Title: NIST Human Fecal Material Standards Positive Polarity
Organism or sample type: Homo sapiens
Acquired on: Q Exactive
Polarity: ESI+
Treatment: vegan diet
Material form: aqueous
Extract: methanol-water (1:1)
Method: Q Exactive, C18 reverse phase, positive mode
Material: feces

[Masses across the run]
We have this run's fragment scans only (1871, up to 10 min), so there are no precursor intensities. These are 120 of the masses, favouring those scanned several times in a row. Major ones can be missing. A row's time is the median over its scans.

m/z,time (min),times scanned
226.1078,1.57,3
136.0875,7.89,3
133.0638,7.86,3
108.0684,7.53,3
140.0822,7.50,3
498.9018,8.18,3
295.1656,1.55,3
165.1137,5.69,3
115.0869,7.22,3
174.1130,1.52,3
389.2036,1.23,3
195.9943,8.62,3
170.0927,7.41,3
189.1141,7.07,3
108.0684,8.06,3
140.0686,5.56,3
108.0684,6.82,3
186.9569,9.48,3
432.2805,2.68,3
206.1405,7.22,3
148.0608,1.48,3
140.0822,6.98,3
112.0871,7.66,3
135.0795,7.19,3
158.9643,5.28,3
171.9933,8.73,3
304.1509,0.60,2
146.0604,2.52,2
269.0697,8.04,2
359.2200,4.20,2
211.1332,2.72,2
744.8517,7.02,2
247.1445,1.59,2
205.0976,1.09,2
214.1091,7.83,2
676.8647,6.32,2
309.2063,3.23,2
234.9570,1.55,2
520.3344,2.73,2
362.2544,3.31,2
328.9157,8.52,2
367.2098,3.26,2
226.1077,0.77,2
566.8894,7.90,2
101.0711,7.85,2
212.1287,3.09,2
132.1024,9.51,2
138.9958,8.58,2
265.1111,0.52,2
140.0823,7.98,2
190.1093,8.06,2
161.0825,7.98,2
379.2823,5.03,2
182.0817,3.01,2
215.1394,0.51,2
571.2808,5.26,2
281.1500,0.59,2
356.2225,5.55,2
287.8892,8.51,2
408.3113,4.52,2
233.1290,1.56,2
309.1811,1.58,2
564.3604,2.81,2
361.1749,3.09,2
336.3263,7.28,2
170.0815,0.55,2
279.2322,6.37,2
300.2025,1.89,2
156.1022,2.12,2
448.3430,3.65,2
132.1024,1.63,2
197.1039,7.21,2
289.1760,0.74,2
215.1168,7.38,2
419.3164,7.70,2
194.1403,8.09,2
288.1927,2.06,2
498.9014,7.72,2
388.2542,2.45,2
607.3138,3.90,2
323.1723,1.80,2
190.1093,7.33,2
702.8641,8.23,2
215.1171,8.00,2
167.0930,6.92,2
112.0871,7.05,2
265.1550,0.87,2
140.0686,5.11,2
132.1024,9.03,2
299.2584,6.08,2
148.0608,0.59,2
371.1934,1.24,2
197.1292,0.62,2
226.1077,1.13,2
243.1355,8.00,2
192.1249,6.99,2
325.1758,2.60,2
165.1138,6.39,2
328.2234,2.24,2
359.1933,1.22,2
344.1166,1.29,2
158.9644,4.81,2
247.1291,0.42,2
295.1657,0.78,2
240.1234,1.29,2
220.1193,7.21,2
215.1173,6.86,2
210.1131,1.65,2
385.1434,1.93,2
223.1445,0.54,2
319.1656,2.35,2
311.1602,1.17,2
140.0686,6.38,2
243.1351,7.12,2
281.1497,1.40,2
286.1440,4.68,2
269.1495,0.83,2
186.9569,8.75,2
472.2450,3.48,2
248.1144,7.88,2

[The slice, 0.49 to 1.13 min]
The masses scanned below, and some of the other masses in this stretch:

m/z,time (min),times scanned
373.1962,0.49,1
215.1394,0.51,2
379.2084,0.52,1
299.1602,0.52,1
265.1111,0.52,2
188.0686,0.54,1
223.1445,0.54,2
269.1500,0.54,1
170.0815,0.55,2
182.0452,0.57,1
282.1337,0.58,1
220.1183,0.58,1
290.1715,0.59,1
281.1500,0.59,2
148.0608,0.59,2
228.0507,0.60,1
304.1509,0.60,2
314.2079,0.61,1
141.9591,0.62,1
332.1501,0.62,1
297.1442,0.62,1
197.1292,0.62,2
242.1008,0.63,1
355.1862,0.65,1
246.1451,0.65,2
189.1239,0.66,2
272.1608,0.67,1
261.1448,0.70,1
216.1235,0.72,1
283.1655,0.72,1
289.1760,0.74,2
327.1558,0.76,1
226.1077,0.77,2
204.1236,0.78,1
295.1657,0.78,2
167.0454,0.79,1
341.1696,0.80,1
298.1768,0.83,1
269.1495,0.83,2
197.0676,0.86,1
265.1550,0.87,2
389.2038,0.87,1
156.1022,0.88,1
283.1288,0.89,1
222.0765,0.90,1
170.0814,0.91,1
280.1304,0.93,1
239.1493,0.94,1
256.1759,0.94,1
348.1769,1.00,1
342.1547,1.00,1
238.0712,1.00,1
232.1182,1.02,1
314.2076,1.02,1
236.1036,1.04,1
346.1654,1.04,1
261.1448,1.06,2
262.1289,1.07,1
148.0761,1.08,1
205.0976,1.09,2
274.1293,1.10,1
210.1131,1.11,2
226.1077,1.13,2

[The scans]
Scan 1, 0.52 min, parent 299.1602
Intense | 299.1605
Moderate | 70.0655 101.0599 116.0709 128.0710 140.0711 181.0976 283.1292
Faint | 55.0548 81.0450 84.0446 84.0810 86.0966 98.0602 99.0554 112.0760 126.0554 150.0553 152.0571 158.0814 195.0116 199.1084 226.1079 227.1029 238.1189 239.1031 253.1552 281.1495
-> Tentative composition C14H23N2O5+. This scan alone may not settle the call. Confidence 0.76.

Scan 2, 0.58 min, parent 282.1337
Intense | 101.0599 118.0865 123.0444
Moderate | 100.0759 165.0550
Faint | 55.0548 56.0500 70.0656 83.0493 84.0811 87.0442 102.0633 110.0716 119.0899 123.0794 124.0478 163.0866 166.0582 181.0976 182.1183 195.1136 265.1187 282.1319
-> Tentative composition C14H20NO5+. Confidence 0.68.
Structure candidates for C14H19NO5 [M+H]+, most likely first:
0.11 CC(C)C(NC(=O)CCc1ccc(O)c(O)c1)C(=O)O (in silico)
0.89 not listed

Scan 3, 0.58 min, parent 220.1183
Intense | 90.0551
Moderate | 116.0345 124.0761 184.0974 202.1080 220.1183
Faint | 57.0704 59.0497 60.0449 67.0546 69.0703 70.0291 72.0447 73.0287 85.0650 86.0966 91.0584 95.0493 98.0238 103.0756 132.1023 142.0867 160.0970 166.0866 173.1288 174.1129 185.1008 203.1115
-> pantothenic acid, C9H17NO5, [M+H]+, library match (level 2). SMILES CC(C)(CO)C(O)C(=O)NCCC(=O)O. Belongs to Organic oxygen compounds / Organooxygen compounds.

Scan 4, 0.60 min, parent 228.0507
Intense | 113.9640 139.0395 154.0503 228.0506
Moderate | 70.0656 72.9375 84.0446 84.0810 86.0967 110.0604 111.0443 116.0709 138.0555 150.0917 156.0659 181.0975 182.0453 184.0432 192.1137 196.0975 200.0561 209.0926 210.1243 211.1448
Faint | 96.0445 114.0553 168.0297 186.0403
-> Ion C9H10NO6+, likely [M+H]+ of C9H9NO6; structure open. Confidence 0.73.

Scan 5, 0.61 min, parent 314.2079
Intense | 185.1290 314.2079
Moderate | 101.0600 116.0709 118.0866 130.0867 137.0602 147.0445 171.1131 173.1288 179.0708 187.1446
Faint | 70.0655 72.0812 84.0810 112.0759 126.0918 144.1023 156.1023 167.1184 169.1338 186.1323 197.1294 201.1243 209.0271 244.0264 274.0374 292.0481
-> Ion C15H28N3O4+, likely [M+H]+ of C15H27N3O4; structure open. This scan alone may not settle the call. Confidence 0.75.

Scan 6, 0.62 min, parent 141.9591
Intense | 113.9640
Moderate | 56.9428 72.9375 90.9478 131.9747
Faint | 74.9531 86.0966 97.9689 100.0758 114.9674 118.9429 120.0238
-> Likely inorganic or metal-containing ion. Confidence 0.80.

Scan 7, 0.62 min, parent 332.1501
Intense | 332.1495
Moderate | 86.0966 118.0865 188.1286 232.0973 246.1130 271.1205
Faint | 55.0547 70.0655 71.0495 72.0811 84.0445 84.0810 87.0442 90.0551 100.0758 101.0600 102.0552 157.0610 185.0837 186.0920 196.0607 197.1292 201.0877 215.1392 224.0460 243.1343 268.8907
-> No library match. Candidate ion formulas, none certain: C18H22NO5+, score 0.58. Neutral losses: C6H10O4 to 186.0920. Low-mass fragments fit 118.0865 C5H12NO2+, 101.0600 C5H9O2+, 90.0551 C3H8NO2+, 87.0442 C4H7O2+, 86.0966 C5H12N+. Possible markers: 86.0966 (leucine or isoleucine immonium).

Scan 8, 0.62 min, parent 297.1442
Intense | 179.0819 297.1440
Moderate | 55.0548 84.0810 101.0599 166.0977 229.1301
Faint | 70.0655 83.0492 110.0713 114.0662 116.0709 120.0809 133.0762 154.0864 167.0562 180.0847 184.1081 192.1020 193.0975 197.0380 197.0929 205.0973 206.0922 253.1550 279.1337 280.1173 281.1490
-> Tentative composition C14H21N2O5+. This ion alone may not settle the call. Confidence 0.58.

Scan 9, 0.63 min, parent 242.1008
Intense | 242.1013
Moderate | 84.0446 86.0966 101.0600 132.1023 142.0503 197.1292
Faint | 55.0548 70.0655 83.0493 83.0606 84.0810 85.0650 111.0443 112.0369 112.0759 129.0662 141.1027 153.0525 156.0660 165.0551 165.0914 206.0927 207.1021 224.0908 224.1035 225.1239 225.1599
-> Appears at about the same time as scan 3, and the two masses fit one molecule, C9H17NO5, as [M+H]+ there and [M+Na]+ here. That would make the ion C9H17NNaO5+.
Structure candidates for C9H17NO5 [M+Na]+, most likely first:
0.28 pantothenic acid, CC(C)(CO)C(O)C(=O)NCCC(=O)O
0.72 not listed

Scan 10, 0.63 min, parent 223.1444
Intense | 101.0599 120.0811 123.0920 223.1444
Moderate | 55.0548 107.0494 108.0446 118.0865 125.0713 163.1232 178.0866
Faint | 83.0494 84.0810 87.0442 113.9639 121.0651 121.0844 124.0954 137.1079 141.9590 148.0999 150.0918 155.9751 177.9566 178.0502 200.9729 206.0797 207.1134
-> Tentative composition C12H19N2O2+. Confidence 0.87.

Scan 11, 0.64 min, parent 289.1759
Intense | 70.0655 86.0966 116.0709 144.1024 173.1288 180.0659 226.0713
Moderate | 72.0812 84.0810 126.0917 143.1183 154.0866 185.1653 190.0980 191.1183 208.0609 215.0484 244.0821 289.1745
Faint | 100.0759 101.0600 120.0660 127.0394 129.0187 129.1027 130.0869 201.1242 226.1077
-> Ion C13H25N2O5+, likely [M+H]+ of C13H24N2O5; structure open. Confidence 0.88. Class: Carboxylic acids and derivatives. This scan alone may not settle the call.

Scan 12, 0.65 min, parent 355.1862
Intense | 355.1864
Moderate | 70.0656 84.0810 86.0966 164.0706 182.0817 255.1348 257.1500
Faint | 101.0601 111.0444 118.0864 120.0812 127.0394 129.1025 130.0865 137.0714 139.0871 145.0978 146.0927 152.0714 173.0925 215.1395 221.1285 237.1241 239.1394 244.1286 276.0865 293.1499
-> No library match. Candidate ion formulas, none certain: C17H27N2O6+, score 0.28. Low-mass fragments fit 130.0865 C6H12NO2+, 101.0601 C5H9O2+, 86.0966 C5H12N+, 84.0810 C5H10N+, 70.0656 C4H8N+. Possible markers: 86.0966 (leucine or isoleucine immonium), 84.0810 (lysine or pipecolate immonium), 70.0656 (proline immonium).

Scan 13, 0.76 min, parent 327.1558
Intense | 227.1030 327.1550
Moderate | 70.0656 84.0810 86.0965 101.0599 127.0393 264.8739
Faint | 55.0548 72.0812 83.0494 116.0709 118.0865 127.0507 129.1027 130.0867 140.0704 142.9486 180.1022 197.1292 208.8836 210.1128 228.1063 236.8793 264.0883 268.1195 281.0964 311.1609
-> Tentative composition C15H23N2O6+. Confidence 0.73.

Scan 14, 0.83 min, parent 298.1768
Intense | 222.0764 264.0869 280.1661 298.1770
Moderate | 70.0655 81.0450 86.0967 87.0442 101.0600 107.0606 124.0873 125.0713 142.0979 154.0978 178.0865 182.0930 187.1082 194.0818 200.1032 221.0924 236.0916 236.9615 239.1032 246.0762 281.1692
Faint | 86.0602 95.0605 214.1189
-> Ion C14H24N3O4+, likely [M+H]+ of C14H23N3O4; structure open. Confidence 0.85.
Structure candidates for C14H23N3O4 [M+H]+, most likely first:
0.18 O=C(O)CCCCCCC(=O)NC(CO)Cc1cnc[nH]1 (in silico)
0.82 not listed

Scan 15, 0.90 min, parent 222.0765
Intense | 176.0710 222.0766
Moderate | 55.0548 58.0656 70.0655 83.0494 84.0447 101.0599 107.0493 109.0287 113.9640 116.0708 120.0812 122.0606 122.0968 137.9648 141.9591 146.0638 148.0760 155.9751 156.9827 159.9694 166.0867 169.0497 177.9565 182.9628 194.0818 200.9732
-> Composition C11H12NO4+; not identified further. Confidence 1.00.

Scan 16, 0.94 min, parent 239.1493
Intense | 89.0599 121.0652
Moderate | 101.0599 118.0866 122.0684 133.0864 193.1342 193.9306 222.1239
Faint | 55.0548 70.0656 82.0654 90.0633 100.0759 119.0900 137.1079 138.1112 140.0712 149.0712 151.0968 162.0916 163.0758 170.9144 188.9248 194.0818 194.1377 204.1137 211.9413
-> Ion C10H23O6+, likely [M+H]+ of C10H22O6; structure open. Confidence 0.91.
Structure candidates for C10H22O6 [M+H]+, most likely first:
0.45 pentaethylene glycol, OCCOCCOCCOCCOCCO
0.55 not listed

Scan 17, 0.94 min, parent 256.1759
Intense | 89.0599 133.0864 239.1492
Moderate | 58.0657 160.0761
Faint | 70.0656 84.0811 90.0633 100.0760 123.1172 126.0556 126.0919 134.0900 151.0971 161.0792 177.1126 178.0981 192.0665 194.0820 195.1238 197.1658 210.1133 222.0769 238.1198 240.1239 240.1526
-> Elutes with scan 16, and the two masses fit one molecule, C10H22O6, as [M+H]+ there and [M+NH4]+ here. Likely pentaethylene glycol, OCCOCCOCCOCCOCCO (C10H22O6, [M+NH4]+). Confidence 0.88. Class: Organooxygen compounds.
Structure candidates for C10H22O6 [M+NH4]+, most likely first:
0.88 pentaethylene glycol, OCCOCCOCCOCCOCCO
0.12 not listed

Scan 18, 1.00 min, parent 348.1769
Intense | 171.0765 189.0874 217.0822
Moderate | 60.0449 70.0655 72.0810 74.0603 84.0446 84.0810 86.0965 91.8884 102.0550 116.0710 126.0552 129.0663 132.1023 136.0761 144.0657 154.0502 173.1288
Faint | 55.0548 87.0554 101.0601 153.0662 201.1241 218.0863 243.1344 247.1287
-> Ion C14H26N3O7+, likely [M+H]+ of C14H25N3O7; structure open. Confidence 0.97.

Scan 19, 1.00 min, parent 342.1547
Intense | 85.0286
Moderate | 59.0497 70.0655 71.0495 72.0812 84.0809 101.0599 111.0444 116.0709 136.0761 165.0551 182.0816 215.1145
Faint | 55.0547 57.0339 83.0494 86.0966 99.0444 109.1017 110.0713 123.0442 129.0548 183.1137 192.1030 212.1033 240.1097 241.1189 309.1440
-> Ion C16H24NO7+, likely [M+H]+ of C16H23NO7; structure open. Confidence 0.94.

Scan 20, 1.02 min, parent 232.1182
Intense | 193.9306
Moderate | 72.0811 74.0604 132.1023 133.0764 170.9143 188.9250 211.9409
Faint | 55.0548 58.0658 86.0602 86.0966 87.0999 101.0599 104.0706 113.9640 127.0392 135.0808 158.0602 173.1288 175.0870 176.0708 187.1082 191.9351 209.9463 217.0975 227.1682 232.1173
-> Tentative composition C10H18NO5+. This ion alone may not settle the call. Some main peaks are unassigned, so the spectrum may be mixed.

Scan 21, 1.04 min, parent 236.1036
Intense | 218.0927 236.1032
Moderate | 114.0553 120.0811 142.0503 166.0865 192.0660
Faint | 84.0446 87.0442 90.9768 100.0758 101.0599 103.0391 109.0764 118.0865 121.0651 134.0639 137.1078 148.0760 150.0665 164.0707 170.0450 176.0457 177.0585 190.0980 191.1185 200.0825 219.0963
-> Ion C11H14N3O3+, likely [M+H]+ of C11H13N3O3; structure open. Confidence 0.73.
Structure candidates for C11H13N3O3 [M+H]+, most likely first:
0.17 4-[(2-oxo-1,3-dihydrobenzimidazol-5-yl)amino]butanoic acid, O=C(O)CCCNc1ccc2[nH]c(=O)[nH]c2c1
0.83 not listed

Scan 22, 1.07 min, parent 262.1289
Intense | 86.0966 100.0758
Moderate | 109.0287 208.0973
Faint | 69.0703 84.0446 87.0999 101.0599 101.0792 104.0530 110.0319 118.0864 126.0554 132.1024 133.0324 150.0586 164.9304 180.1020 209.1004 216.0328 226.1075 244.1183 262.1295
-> Ion C11H20NO6+, likely [M+H]+ of C11H19NO6; structure open. Confidence 0.97.
Structure candidates for C11H19NO6 [M+H]+, most likely first:
0.14 CC(O)(CC(=O)O)CC(=O)NCCCCC(=O)O (in silico)
0.86 not listed

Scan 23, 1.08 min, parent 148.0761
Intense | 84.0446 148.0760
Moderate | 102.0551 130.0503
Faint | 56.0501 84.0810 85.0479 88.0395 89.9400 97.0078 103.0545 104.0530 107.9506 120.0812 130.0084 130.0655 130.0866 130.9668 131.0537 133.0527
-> Ion C9H10NO+, likely [M+H]+ of C9H9NO; structure open. Confidence 0.73.

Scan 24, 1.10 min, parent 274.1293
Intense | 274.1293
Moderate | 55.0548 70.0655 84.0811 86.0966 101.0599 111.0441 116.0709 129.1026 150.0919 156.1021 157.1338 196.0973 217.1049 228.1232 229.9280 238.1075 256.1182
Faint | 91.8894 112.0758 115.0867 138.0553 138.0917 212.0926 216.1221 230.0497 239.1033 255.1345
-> Composition C12H20NO6+; not identified further. Confidence 0.99.

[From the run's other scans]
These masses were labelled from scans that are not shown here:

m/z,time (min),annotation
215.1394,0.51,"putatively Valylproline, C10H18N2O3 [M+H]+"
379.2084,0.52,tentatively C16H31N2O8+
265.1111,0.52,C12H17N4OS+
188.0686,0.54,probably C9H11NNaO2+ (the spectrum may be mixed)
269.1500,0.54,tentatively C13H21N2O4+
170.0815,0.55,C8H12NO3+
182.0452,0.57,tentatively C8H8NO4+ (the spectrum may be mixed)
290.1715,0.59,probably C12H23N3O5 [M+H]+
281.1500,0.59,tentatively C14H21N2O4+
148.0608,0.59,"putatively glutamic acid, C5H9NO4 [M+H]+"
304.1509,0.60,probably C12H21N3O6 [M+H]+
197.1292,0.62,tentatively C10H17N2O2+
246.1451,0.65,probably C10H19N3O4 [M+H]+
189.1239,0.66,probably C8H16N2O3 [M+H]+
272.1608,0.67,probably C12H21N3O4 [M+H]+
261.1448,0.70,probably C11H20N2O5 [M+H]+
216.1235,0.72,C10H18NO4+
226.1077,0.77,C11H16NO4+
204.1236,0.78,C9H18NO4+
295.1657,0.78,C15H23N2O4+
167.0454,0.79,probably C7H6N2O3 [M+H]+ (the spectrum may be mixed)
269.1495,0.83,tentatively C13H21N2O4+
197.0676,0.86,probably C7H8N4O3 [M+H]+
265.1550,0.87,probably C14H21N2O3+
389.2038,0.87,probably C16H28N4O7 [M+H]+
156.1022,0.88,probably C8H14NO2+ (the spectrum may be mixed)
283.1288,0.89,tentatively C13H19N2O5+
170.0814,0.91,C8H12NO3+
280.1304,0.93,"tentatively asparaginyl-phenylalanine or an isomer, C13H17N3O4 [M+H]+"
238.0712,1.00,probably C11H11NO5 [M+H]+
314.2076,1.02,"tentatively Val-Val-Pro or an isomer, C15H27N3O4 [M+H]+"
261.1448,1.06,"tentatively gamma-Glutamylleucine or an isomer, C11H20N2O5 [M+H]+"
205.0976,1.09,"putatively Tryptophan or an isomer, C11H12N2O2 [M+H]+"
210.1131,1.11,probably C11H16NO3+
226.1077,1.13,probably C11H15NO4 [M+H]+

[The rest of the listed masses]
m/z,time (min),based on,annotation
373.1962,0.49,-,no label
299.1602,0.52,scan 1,tentatively C14H23N2O5+
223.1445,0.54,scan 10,tentatively C12H19N2O2+
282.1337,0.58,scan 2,tentatively C14H20NO5+
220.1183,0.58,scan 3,"putatively pantothenic acid, C9H17NO5 [M+H]+"
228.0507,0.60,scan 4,probably C9H9NO6 [M+H]+
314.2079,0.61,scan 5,probably C15H27N3O4 [M+H]+
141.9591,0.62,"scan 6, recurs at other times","probably an inorganic or metal-containing ion (perhaps background, or a peak's tail)"
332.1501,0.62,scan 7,no label
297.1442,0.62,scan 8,tentatively C14H21N2O5+
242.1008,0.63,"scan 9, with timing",probably [M+Na]+ of the molecule that gives 220.1183 (putatively pantothenic acid)
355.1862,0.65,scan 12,no label
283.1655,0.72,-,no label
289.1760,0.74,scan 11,probably C13H24N2O5 [M+H]+
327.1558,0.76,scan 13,tentatively C15H23N2O6+
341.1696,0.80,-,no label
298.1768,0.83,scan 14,probably C14H23N3O4 [M+H]+
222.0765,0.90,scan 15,C11H12NO4+
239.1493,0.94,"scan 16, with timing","probably [M+H]+ of the molecule that gives 256.1759 (likely pentaethylene glycol), usually a lab contaminant"
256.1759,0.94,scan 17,"likely pentaethylene glycol, C10H22O6 [M+NH4]+, usually a lab contaminant"
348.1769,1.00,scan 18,probably C14H25N3O7 [M+H]+
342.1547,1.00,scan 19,probably C16H23NO7 [M+H]+
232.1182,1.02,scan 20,tentatively C10H18NO5+ (the spectrum may be mixed)
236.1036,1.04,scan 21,probably C11H13N3O3 [M+H]+
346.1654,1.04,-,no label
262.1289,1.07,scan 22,probably C11H19NO6 [M+H]+
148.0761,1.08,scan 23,probably C9H9NO [M+H]+
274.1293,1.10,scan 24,C12H20NO6+

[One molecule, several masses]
- At 0.58 min, 2 masses probably come from one molecule, putatively pantothenic acid (C9H17NO5): 220.1183 [M+H]+ and 242.1008 [M+Na]+.
- At 0.94 min, 2 masses probably come from one molecule, likely pentaethylene glycol (C10H22O6), usually a lab contaminant: 256.1759 [M+NH4]+ and 239.1493 [M+H]+.